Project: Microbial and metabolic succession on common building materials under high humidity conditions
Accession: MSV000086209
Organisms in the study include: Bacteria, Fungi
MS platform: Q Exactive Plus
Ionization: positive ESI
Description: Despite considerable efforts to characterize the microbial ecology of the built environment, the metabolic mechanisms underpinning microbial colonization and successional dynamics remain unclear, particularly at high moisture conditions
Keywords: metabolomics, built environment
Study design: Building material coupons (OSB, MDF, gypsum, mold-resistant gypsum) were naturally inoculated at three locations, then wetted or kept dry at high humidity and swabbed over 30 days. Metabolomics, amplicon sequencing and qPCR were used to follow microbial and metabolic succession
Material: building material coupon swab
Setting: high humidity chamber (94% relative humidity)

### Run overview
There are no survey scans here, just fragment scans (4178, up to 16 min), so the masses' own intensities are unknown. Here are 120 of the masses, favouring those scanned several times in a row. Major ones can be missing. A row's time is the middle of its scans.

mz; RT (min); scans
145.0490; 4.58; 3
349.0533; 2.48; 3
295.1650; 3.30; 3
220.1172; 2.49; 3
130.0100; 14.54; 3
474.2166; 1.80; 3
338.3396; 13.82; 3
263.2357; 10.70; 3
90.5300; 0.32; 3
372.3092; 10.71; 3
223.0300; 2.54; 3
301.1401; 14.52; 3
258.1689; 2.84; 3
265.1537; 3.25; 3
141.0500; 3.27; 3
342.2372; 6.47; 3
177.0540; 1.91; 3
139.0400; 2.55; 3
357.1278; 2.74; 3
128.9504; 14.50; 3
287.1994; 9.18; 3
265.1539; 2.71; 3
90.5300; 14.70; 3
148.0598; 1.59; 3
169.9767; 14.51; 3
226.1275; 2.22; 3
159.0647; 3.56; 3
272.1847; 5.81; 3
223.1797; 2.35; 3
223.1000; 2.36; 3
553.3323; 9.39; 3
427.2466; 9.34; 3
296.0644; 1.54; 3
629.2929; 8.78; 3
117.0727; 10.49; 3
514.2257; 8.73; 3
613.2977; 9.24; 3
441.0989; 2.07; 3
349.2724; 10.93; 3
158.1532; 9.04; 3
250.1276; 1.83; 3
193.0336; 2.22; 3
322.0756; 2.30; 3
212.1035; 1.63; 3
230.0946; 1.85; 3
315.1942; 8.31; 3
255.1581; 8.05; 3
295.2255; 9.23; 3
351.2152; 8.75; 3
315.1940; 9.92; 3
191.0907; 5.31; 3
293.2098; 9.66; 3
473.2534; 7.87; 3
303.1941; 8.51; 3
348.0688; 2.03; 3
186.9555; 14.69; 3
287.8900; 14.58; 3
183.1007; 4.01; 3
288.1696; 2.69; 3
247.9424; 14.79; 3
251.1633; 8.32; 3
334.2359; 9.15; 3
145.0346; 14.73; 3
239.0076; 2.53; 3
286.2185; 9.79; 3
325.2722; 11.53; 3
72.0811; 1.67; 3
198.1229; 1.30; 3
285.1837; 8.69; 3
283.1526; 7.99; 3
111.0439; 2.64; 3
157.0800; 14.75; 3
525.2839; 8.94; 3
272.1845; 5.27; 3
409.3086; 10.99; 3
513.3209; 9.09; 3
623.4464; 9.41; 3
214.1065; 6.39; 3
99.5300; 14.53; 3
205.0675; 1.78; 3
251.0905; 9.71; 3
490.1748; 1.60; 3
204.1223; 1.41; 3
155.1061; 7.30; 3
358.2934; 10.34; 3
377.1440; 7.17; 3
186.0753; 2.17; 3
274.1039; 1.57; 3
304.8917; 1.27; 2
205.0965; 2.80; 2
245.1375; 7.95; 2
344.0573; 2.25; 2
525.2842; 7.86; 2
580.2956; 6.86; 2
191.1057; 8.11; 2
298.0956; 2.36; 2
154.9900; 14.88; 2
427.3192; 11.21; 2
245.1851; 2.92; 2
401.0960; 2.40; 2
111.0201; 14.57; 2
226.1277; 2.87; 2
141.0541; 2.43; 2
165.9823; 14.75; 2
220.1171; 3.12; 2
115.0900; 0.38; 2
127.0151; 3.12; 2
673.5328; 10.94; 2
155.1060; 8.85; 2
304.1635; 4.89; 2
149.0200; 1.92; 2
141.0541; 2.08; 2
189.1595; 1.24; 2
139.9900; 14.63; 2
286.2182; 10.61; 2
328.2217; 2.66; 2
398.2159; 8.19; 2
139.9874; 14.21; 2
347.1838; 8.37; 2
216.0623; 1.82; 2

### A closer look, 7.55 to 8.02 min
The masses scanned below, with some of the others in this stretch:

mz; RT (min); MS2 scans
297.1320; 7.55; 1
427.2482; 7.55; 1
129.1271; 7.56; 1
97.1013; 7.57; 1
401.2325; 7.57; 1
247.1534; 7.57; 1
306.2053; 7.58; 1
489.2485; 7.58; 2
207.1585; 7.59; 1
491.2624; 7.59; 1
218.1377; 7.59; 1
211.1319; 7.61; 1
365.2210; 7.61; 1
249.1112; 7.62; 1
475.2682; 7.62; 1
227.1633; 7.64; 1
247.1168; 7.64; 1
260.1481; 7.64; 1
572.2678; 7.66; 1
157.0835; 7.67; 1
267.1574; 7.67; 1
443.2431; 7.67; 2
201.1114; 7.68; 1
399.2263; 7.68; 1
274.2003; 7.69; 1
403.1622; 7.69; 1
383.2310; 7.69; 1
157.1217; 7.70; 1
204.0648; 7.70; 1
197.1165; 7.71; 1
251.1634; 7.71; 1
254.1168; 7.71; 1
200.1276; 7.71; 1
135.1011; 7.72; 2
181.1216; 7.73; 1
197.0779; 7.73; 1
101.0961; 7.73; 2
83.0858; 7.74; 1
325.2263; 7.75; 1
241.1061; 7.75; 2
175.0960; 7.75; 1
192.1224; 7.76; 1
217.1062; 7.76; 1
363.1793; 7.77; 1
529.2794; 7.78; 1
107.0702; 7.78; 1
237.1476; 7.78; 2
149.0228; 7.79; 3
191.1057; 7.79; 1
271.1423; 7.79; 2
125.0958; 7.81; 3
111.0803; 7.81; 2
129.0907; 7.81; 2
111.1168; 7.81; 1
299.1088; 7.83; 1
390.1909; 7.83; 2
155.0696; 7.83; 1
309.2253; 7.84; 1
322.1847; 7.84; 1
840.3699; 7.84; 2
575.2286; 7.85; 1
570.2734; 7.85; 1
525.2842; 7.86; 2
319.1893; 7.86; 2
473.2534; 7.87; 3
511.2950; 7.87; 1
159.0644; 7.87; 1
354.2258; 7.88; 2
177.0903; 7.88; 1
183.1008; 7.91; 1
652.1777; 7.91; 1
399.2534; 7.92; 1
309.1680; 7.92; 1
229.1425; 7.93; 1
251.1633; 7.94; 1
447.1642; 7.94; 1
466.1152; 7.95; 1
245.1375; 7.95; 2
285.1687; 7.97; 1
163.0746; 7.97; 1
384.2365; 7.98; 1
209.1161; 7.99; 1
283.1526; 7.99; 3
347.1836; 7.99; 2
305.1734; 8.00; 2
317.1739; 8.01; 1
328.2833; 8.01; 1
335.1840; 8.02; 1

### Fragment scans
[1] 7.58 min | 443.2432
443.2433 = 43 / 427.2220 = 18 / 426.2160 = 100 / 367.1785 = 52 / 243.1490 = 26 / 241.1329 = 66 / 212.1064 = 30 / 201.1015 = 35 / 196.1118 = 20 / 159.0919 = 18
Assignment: Tentative formulas, best first: C27H31N4O2+ 0.60. If right, neutral C27H30N4O2, [M+H]+. Under C27H31N4O2+: peaks explained: 426.2160 C27H28N3O2+, 367.1785 C25H23N2O+, 243.1490 C15H19N2O+, 241.1329 C15H17N2O+, 212.1064 C14H14NO+, 201.1015 C12H13N2O+, 196.1118 C14H14N+, 159.0919 C10H11N2+.

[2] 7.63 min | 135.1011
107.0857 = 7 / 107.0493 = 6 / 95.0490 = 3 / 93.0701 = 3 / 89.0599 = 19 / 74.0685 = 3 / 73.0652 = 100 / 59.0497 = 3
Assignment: [M+H]+ of C6H14O3, probably 2-(2-Ethoxyethoxy)ethanol, CCOCCOCCO. Estimated probability 0.80. Likely class: Organooxygen compounds.
Peak formulas, by exact mass:
  73.0652 C4H9O+ (C2H6O2 lost)
  89.0599 C4H9O2+ (C2H6O lost)
Possible structures for C6H14O3 [M+H]+ (probability):
  2-(2-Ethoxyethoxy)ethanol, CCOCCOCCO 0.80
  other 0.20

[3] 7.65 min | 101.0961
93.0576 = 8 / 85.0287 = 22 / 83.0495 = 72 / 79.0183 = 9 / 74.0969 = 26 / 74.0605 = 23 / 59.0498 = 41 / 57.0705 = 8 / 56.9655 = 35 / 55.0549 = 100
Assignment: Best ion formula, uncertain: C6H13O+. This scan alone may not settle the call.

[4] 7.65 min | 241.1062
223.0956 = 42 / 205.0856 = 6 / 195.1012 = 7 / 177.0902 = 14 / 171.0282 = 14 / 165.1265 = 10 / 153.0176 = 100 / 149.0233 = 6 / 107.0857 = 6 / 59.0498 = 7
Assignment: C12H17O5+; most likely C12H16O5 as [M+H]+. No structure assigned. Estimated probability 0.98.
Peak formulas, by exact mass:
  59.0498 C3H7O+
  107.0857 C8H11+
  153.0176 C7H5O4+ (C5H12O lost)
  171.0282 C7H7O5+ (C5H10 lost)
  177.0902 C11H13O2+ (CH2O2 + H2O lost)
  195.1012 C11H15O3+ (CH2O2 lost)
  205.0856 C12H13O3+ (2 H2O lost)
  223.0956 C12H15O4+ (H2O lost)

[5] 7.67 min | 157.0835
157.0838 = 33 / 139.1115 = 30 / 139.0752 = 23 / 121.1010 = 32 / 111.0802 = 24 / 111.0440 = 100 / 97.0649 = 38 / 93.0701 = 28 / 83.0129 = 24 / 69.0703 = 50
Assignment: Best ion formula, uncertain: C6H14NaO3+. This scan alone may not settle the call. Some main peaks are unassigned, so the spectrum may be mixed.

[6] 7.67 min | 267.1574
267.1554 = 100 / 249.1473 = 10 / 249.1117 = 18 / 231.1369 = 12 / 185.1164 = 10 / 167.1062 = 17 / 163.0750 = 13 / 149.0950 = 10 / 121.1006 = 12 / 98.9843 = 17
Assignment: Mass differences fit H2O to 249.1473, 2 H2O to 231.1369, C6H10O4 to 121.1006. Low-mass fragments fit 121.1006 C9H13+.

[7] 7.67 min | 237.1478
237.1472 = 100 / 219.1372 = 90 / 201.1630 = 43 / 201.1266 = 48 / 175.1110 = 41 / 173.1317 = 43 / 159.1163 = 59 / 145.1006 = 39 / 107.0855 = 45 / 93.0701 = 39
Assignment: C14H21O3+; most likely C14H20O3 as [M+H]+. No structure assigned. Estimated probability 0.84.
Peak formulas, by exact mass:
  93.0701 C7H9+
  107.0855 C8H11+
  145.1006 C11H13+ (C3H8O3 lost)
  159.1163 C12H15+ (C2H6O3 lost)
  173.1317 C13H17+ (CH2O2 + H2O lost)
  175.1110 C12H15O+ (C2H6O2 lost)
  201.1266 C14H17O+ (2 H2O lost)
  219.1372 C14H19O2+ (H2O lost)
  237.1472 precursor

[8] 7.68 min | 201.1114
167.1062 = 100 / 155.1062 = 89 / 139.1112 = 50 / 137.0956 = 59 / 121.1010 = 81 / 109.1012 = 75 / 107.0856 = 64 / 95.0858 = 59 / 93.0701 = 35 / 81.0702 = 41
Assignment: The ion is C10H17O4+. Estimated probability 0.95.
Peak formulas, by exact mass:
  81.0702 C6H9+
  93.0701 C7H9+
  95.0858 C7H11+
  107.0856 C8H11+ (C2H6O4 lost)
  109.1012 C8H13+ (C2H4O4 lost)
  121.1010 C9H13+ (CH4O4 lost)
  137.0956 C9H13O+ (CH2O2 + H2O lost)
  139.1112 C9H15O+ (CH2O3 lost)
  155.1062 C9H15O2+ (CH2O2 lost)

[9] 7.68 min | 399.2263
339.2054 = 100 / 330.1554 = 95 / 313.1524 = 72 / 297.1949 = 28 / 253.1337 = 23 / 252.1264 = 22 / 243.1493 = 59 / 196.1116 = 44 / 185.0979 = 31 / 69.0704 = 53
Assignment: Best ion formula, uncertain: C23H31N2O4+. This scan alone may not settle the call. Estimated probability 0.73.
Peak formulas, by exact mass:
  69.0704 C5H9+
  196.1116 C14H14N+
  243.1493 C15H19N2O+
  252.1264 C16H16N2O+•
  253.1337 C16H17N2O+
  297.1949 C19H25N2O+
  339.2054 C21H27N2O2+ (C2H4O2 lost)

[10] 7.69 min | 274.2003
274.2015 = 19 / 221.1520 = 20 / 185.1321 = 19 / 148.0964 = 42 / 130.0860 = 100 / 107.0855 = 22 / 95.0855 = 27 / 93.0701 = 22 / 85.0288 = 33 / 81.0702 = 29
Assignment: Best ion formula, uncertain: C14H28NO4+. Estimated probability 0.75.
Peak formulas, by exact mass:
  81.0702 C6H9+
  85.0288 C4H5O2+
  93.0701 C7H9+
  95.0855 C7H11+
  107.0855 C8H11+
  130.0860 C6H12NO2+
  148.0964 C6H14NO3+
  185.1321 C14H17+
  274.2015 precursor

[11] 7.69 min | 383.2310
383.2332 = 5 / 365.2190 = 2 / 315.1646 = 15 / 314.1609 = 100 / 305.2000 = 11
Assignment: C23H31N2O3+; most likely C23H30N2O3 as [M+H]+. No structure assigned. Estimated probability 0.87. Likely class: Ergoline and derivatives.
Peak formulas, by exact mass:
  305.2000 C21H25N2+ (C2H6O3 lost)
  314.1609 C18H22N2O3+•
  383.2332 precursor
Possible structures for C23H30N2O3 [M+H]+ (probability):
  C=CC(C)(C)c1[nH]c2cccc3c2c1CC1N(C)CC(C)C(OC(C)=O)C31O (in silico) 0.17
  other 0.83

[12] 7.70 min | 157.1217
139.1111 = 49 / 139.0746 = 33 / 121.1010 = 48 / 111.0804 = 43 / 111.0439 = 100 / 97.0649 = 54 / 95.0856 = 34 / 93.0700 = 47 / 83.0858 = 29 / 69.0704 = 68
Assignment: C9H17O2+; most likely C9H16O2 as [M+H]+. No structure assigned. Estimated probability 0.93.
Peak formulas, by exact mass:
  69.0704 C5H9+ (C4H8O2 lost)
  83.0858 C6H11+ (C3H6O2 lost)
  93.0700 C7H9+
  95.0856 C7H11+ (C2H6O2 lost)
  97.0649 C6H9O+ (C3H8O lost)
  111.0804 C7H11O+ (C2H6O lost)
  121.1010 C9H13+ (2 H2O lost)
  139.1111 C9H15O+ (H2O lost)
Possible structures for C9H16O2 [M+H]+ (probability):
  Delta-nonalactone, CCCCC1CCCC(=O)O1 0.11
  Hept-trans-2-en-1-yl acetate, CCCCC=CCOC(C)=O 0.07
  Allyl hexanoate, C=CCOC(=O)CCCCC 0.07
  hex-2-en-1-yl propanoate, CCCC=CCOC(=O)CC 0.04
  other 0.71

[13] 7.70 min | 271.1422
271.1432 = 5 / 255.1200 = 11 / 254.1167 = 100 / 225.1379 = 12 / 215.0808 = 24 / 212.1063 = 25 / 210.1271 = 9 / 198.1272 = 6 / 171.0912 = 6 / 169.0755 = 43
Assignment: C16H19N2O2+; most likely C16H18N2O2 as [M+H]+. No structure assigned. Estimated probability 0.88.
Peak formulas, by exact mass:
  169.0755 C11H9N2+
  171.0912 C11H11N2+
  198.1272 C14H16N+ (C2H3NO2 lost)
  210.1271 C15H16N+ (CH3NO2 lost)
  212.1063 C14H14NO+ (C2H5NO lost)
  215.0808 C12H11N2O2+ (C4H8 lost)
  225.1379 C15H17N2+ (CH2O2 lost)
  254.1167 C16H16NO2+ (NH3 lost)
  271.1432 precursor
Possible structures for C16H18N2O2 [M+H]+ (probability):
  clavicipitic acid, CC(C)=CC1NC(C(=O)O)Cc2c[nH]c3cccc1c23 0.24
  CC1=CCc2cccc3[nH]cc(c23)CC(C(=O)O)NC1 0.05
  CC(C)=CCc1cccc2c(CC(=N)C(=O)O)c[nH]c12 (in silico) 0.05
  C=C(C)C=Cc1cccc2[nH]cc(CC(N)C(=O)O)c12 0.04
  other 0.62

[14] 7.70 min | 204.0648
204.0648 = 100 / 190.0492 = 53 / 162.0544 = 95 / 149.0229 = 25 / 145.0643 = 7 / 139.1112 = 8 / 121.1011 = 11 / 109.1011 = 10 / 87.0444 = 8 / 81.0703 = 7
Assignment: The ion is C11H10NO3+. Estimated probability 0.95.
Peak formulas, by exact mass:
  145.0643 C10H9O+ (CHNO2 lost)
  149.0229 C8H5O3+ (C3H5N lost)
  162.0544 C9H8NO2+ (C2H2O lost)
  190.0492 C10H8NO3+ (CH2 lost)
  204.0648 precursor

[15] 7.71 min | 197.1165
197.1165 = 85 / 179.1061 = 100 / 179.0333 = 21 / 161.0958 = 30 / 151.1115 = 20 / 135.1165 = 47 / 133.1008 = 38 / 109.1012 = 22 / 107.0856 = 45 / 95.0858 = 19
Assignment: Tentative: Loliolide (C11H16O3, [M+H]+), CC1(C)CC(O)CC2(C)OC(=O)C=C12, or a close isomer. (Organoheterocyclic compounds > Benzofurans).
Peak formulas, by exact mass:
  95.0858 C7H11+
  107.0856 C8H11+ (C3H6O3 lost)
  109.1012 C8H13+ (C3H4O3 lost)
  133.1008 C10H13+ (CH2O2 + H2O lost)
  135.1165 C10H15+ (CH2O3 lost)
  151.1115 C10H15O+ (CH2O2 lost)
  161.0958 C11H13O+ (2 H2O lost)
  179.1061 C11H15O2+ (H2O lost)
  197.1165 precursor

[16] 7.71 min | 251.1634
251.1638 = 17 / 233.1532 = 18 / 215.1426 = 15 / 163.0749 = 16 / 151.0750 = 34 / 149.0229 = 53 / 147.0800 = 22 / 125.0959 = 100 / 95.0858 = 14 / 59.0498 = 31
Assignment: C15H23O3+; most likely C15H22O3 as [M+H]+. No structure assigned. Estimated probability 0.95. Likely class: Prenol lipids.
Peak formulas, by exact mass:
  59.0498 C3H7O+
  95.0858 C7H11+
  125.0959 C8H13O+
  147.0800 C10H11O+
  151.0750 C9H11O2+
  163.0749 C10H11O2+ (C5H12O lost)
  215.1426 C15H19O+ (2 H2O lost)
  233.1532 C15H21O2+ (H2O lost)
  251.1638 precursor

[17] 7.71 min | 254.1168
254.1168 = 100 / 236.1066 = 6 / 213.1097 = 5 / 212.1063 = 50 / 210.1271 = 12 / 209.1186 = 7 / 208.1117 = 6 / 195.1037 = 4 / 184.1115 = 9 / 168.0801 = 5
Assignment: The ion is C16H16NO2+. Estimated probability 0.99.
Peak formulas, by exact mass:
  168.0801 C12H10N+ (C4H6O2 lost)
  184.1115 C13H14N+ (C3H2O2 lost)
  208.1117 C15H14N+ (CH2O2 lost)
  210.1271 C15H16N+ (CO2 lost)
  212.1063 C14H14NO+ (C2H2O lost)
  236.1066 C16H14NO+ (H2O lost)
  254.1168 precursor

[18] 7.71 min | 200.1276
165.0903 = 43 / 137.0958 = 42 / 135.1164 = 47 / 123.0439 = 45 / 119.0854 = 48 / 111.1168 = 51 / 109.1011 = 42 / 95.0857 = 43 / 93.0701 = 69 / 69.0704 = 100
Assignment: The ion is C10H18NO3+. Estimated probability 1.00.
Peak formulas, by exact mass:
  69.0704 C5H9+
  93.0701 C7H9+
  95.0857 C7H11+
  109.1011 C8H13+ (C2H5NO3 lost)
  111.1168 C8H15+ (C2H3NO3 lost)
  119.0854 C9H11+
  123.0439 C7H7O2+
  137.0958 C9H13O+ (CH5NO2 lost)
  165.0903 C10H13O2+ (H2O + NH3 lost)

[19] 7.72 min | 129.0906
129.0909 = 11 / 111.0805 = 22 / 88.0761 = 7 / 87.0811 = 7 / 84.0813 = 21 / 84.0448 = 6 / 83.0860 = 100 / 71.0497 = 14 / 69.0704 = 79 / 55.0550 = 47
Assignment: Mass differences fit H2O to 111.0805, CH2O2 to 83.0860, C2H4O2 to 69.0704. Low-mass fragments fit 111.0805 C7H11O+, 88.0761 C4H10NO+, 87.0811 C5H11O+, 84.0813 C5H10N+, 84.0448 C4H6NO+, 83.0860 C6H11+, 71.0497 C4H7O+, 69.0704 C5H9+.

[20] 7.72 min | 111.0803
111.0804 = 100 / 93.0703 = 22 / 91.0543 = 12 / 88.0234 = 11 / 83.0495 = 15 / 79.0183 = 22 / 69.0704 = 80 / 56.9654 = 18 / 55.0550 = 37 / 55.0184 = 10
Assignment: The ion is C7H11O+. Estimated probability 0.99.
Peak formulas, by exact mass:
  55.0184 C3H3O+ (C4H8 lost)
  55.0550 C4H7+ (C3H4O lost)
  69.0704 C5H9+ (C2H2O lost)
  83.0495 C5H7O+ (C2H4 lost)
  93.0703 C7H9+ (H2O lost)
  111.0804 precursor

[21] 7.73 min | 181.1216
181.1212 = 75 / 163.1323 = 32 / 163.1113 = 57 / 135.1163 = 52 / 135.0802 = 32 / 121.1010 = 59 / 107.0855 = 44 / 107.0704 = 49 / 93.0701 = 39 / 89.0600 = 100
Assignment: The ion is C11H17O2+. Estimated probability 1.00.
Peak formulas, by exact mass:
  93.0701 C7H9+ (C4H8O2 lost)
  107.0855 C8H11+ (C3H6O2 lost)
  121.1010 C9H13+ (C2H4O2 lost)
  135.0802 C9H11O+ (C2H6O lost)
  135.1163 C10H15+ (CH2O2 lost)
  163.1113 C11H15O+ (H2O lost)
  181.1212 precursor

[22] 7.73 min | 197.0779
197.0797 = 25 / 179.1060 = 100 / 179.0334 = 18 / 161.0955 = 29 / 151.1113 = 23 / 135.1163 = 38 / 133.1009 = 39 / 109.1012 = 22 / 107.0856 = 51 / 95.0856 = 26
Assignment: Best ion formula, uncertain: C8H14NaO4+. Some main peaks are unassigned, so the spectrum may be mixed.

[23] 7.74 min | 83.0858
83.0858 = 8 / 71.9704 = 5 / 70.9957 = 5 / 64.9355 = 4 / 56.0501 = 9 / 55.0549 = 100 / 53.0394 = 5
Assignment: Mass differences fit C2H4 to 55.0549. Low-mass fragments fit 55.0549 C4H7+.

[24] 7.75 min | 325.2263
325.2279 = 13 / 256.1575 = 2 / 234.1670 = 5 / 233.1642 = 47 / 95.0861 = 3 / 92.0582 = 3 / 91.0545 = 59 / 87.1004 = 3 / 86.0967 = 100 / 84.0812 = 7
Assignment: C21H29N2O, seen as [M]+. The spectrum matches Denatonium, CC[N+](CC)(CC(=O)Nc1c(C)cccc1C)Cc1ccccc1 (MSI level 2). Class: Organic acids and derivatives > Carboxylic acids and derivatives.
Peak formulas, by exact mass:
  84.0812 C5H10N+
  86.0967 C5H12N+
  91.0545 C7H7+ benzyl/tropylium
  233.1642 C14H21N2O+ (C7H8 lost)
  325.2279 precursor

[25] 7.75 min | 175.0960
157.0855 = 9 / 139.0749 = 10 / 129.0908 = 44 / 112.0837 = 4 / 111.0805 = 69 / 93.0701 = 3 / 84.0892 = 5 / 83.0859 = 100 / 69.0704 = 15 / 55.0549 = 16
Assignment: Suberic acid, C8H14O4, [M+H]+, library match (level 2). SMILES C(CCCC(=O)O)CCC(=O)O Shorthand FA 8:1;O2. Class: Fatty Acyls.
Peak formulas, by exact mass:
  55.0549 C4H7+
  69.0704 C5H9+
  83.0859 C6H11+ (C2H4O4 lost)
  93.0701 C7H9+
  111.0805 C7H11O+ (CH2O2 + H2O lost)
  129.0908 C7H13O2+ (CH2O2 lost)
  139.0749 C8H11O2+ (2 H2O lost)
  157.0855 C8H13O3+ (H2O lost)

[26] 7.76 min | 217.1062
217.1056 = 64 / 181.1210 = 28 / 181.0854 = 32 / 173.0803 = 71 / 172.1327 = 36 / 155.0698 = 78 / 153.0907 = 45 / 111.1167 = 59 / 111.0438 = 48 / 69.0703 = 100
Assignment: Best ion formula, uncertain: C10H17O5+. Estimated probability 0.83.
Peak formulas, by exact mass:
  69.0703 C5H9+
  111.0438 C6H7O2+
  111.1167 C8H15+
  153.0907 C9H13O2+ (CH2O2 + H2O lost)
  155.0698 C8H11O3+ (C2H6O2 lost)
  173.0803 C8H13O4+ (C2H4O lost)
  181.0854 C10H13O3+ (2 H2O lost)
  217.1056 precursor

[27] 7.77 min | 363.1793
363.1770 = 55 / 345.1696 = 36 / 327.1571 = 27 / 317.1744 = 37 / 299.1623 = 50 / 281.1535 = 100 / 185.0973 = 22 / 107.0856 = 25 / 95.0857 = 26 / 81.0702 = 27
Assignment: Mass differences fit H2O to 345.1696, CH2O2 to 317.1744. Low-mass fragments fit 107.0856 C8H11+, 95.0857 C7H11+, 81.0702 C6H9+. Tentative formulas, best first: C21H23N4O2+ 0.13.

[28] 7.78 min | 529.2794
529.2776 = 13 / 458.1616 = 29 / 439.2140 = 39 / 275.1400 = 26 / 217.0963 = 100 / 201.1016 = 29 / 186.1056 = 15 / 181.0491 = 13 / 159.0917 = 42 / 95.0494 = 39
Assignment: Low-mass fragments fit 159.0917 C10H11N2+, 95.0494 C6H7O+.

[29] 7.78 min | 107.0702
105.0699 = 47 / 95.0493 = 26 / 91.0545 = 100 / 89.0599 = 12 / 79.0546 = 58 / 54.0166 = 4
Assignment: The ion is C4H11O3+. This scan alone may not settle the call. Some main peaks are unassigned, so the spectrum may be mixed.

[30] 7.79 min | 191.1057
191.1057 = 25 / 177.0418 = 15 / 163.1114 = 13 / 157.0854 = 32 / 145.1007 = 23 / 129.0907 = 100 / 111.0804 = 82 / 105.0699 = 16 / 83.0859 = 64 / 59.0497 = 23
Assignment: The ion is C12H15O2+. Estimated probability 0.99.
Peak formulas, by exact mass:
  59.0497 C3H7O+
  83.0859 C6H11+
  105.0699 C8H9+ (C4H6O2 lost)
  111.0804 C7H11O+ (C5H4O lost)
  145.1007 C11H13+ (CH2O2 lost)
  163.1114 C11H15O+ (CO lost)
  191.1057 precursor

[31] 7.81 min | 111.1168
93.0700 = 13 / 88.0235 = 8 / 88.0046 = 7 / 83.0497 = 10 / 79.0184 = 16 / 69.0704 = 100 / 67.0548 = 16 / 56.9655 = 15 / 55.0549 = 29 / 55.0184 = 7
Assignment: The ion is C8H15+. This scan alone may not settle the call. Estimated probability 0.98.
Peak formulas, by exact mass:
  55.0549 C4H7+ (C4H8 lost)
  67.0548 C5H7+ (C3H8 lost)
  69.0704 C5H9+ (C3H6 lost)

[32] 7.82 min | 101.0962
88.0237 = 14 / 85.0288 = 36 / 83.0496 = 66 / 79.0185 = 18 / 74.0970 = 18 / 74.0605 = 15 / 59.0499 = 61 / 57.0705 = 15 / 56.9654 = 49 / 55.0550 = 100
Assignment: The ion is C6H13O+. This scan alone may not settle the call.

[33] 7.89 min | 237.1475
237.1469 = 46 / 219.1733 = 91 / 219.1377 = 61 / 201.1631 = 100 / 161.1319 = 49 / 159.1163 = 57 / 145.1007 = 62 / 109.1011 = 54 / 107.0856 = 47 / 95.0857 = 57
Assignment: The ion is C14H21O3+. Estimated probability 1.00.
Peak formulas, by exact mass:
  95.0857 C7H11+
  107.0856 C8H11+
  109.1011 C8H13+
  145.1007 C11H13+ (C3H8O3 lost)
  159.1163 C12H15+ (C2H6O3 lost)
  161.1319 C12H17+ (C2H4O3 lost)
  219.1377 C14H19O2+ (H2O lost)
  237.1469 precursor

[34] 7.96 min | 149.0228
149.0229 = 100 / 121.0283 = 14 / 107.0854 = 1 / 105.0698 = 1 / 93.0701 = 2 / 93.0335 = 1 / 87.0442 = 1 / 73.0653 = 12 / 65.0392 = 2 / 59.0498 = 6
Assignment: The ion is C8H5O3+.

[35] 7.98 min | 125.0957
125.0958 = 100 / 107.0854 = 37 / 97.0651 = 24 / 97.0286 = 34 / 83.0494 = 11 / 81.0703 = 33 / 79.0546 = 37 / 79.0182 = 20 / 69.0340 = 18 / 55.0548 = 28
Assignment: The ion is C8H13O+. Estimated probability 0.98.
Peak formulas, by exact mass:
  55.0548 C4H7+ (C4H6O lost)
  69.0340 C4H5O+ (C4H8 lost)
  79.0546 C6H7+ (C2H6O lost)
  81.0703 C6H9+ (C2H4O lost)
  83.0494 C5H7O+ (C3H6 lost)
  97.0651 C6H9O+ (C2H4 lost)
  107.0854 C8H11+ (H2O lost)
  125.0958 precursor
Possible structures for C8H12O [M+H]+ (probability):
  2,3-Dimethyl-2-cyclohexen-1-one, CC1=C(C)C(=O)CCC1 0.07
  5-methylbicyclo[3.2.0]heptan-2-one, CC12CCC(=O)C1CC2 0.06
  5-methylcyclohept-2-en-1-one, CC1CC=CC(=O)CC1 0.05
  3,5-Dimethyl-2-cyclohexen-1-one, CC1=CC(=O)CC(C)C1 0.03
  other 0.79

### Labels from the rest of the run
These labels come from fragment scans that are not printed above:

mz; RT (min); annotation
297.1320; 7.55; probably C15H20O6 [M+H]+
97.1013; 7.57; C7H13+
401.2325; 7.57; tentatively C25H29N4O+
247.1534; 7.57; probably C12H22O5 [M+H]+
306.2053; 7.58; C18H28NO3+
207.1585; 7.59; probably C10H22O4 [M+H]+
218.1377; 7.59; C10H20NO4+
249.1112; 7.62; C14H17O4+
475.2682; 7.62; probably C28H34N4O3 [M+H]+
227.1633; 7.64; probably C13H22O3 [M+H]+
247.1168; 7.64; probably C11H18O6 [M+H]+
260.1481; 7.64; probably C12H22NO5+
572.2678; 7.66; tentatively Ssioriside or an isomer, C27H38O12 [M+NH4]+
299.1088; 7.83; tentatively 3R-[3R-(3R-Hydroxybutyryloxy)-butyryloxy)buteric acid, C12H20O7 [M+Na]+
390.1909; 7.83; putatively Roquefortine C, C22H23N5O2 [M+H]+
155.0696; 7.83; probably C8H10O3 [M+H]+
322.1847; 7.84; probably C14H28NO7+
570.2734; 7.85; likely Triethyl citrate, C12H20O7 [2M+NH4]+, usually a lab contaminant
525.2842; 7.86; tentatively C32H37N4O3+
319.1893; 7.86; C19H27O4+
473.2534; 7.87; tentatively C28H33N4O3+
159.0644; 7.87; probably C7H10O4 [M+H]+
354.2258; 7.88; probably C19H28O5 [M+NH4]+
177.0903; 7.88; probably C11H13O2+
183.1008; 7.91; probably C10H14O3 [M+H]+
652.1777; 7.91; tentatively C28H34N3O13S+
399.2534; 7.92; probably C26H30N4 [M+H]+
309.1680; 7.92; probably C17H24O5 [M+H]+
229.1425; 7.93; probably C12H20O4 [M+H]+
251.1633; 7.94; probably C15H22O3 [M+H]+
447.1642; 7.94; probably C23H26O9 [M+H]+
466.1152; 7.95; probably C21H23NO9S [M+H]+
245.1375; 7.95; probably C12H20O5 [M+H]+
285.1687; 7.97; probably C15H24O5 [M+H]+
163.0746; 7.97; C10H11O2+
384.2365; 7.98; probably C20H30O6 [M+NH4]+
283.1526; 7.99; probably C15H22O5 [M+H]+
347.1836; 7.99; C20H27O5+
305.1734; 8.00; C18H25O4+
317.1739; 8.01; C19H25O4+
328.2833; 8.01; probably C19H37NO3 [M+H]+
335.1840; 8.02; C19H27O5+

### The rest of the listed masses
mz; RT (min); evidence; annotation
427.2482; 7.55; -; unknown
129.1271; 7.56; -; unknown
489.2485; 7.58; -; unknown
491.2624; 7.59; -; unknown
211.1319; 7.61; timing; probably [M+H-2H2O]+ of the molecule that gives 247.1534 (C12H22O5)
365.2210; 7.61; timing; probably [M+H-H2O]+ of the molecule that gives 383.2310 (C23H30N2O3)
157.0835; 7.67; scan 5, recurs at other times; tentatively C6H14NaO3+ (the spectrum may be mixed) (perhaps background, or a peak's tail)
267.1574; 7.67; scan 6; unknown
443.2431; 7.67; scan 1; unknown
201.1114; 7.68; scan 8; C10H17O4+
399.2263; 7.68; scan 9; tentatively C23H31N2O4+
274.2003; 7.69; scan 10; tentatively C14H28NO4+
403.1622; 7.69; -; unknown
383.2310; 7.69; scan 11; probably C23H30N2O3 [M+H]+
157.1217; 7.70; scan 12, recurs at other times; probably C9H16O2 [M+H]+ (perhaps background, or a peak's tail)
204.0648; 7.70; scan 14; C11H10NO3+
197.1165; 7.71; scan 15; tentatively Loliolide or an isomer, C11H16O3 [M+H]+
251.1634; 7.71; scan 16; probably C15H22O3 [M+H]+
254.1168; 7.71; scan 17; C16H16NO2+
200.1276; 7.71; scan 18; C10H18NO3+
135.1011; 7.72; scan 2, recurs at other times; likely 2-(2-Ethoxyethoxy)ethanol, C6H14O3 [M+H]+, usually a lab contaminant (perhaps background, or a peak's tail)
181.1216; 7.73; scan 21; C11H17O2+
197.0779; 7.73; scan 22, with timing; probably [M+Na]+ of the molecule that gives 175.0960 (putatively Suberic acid)
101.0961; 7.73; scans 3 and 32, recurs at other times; tentatively C6H13O+ (perhaps background, or a peak's tail)
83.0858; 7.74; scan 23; unknown
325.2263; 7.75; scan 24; putatively Denatonium, C21H29N2O [M]+, usually a lab contaminant
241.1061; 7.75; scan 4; probably C12H16O5 [M+H]+
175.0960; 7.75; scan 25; putatively Suberic acid, C8H14O4 [M+H]+
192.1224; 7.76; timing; probably [M+NH4]+ of the molecule that gives 175.0960 (putatively Suberic acid)
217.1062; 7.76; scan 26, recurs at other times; tentatively C10H17O5+ (perhaps background, or a peak's tail)
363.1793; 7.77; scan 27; unknown
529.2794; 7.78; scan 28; unknown
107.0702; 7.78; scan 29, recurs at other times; probably C4H11O3+ (the spectrum may be mixed) (perhaps background, or a peak's tail)
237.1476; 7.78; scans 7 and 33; probably C14H20O3 [M+H]+
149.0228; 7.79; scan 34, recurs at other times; probably C8H5O3+ (perhaps background, or a peak's tail)
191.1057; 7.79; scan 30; C12H15O2+
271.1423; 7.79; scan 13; probably C16H18N2O2 [M+H]+
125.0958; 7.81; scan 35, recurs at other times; C8H13O+ (perhaps background, or a peak's tail)
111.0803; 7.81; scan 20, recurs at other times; C7H11O+ (perhaps background, or a peak's tail)
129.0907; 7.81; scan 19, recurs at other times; unknown (perhaps background, or a peak's tail)
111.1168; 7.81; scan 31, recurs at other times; probably C8H15+ (perhaps background, or a peak's tail)
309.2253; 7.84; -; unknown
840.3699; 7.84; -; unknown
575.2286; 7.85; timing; probably [2M+Na]+ of the molecule that gives 570.2734 (likely Triethyl citrate), usually a lab contaminant
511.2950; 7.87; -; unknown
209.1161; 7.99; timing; probably [M+H-2H2O]+ of the molecule that gives 245.1375 (C12H20O5)

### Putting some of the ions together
- At 7.57 min, 2 masses probably come from one molecule, C12H22O5: 247.1534 [M+H]+ and 211.1319 [M+H-2H2O]+.
- At 7.69 min, 2 masses probably come from one molecule, C23H30N2O3: 383.2310 [M+H]+ and 365.2210 [M+H-H2O]+.
- At 7.75 min, 3 masses probably come from one molecule, putatively Suberic acid (C8H14O4): 175.0960 [M+H]+, 197.0779 [M+Na]+ and 192.1224 [M+NH4]+.
- At 7.85 min, 2 masses probably come from one molecule, likely Triethyl citrate (C12H20O7), usually a lab contaminant: 570.2734 [2M+NH4]+ and 575.2286 [2M+Na]+.
- At 7.95 min, 2 masses probably come from one molecule, C12H20O5: 245.1375 [M+H]+ and 209.1161 [M+H-2H2O]+.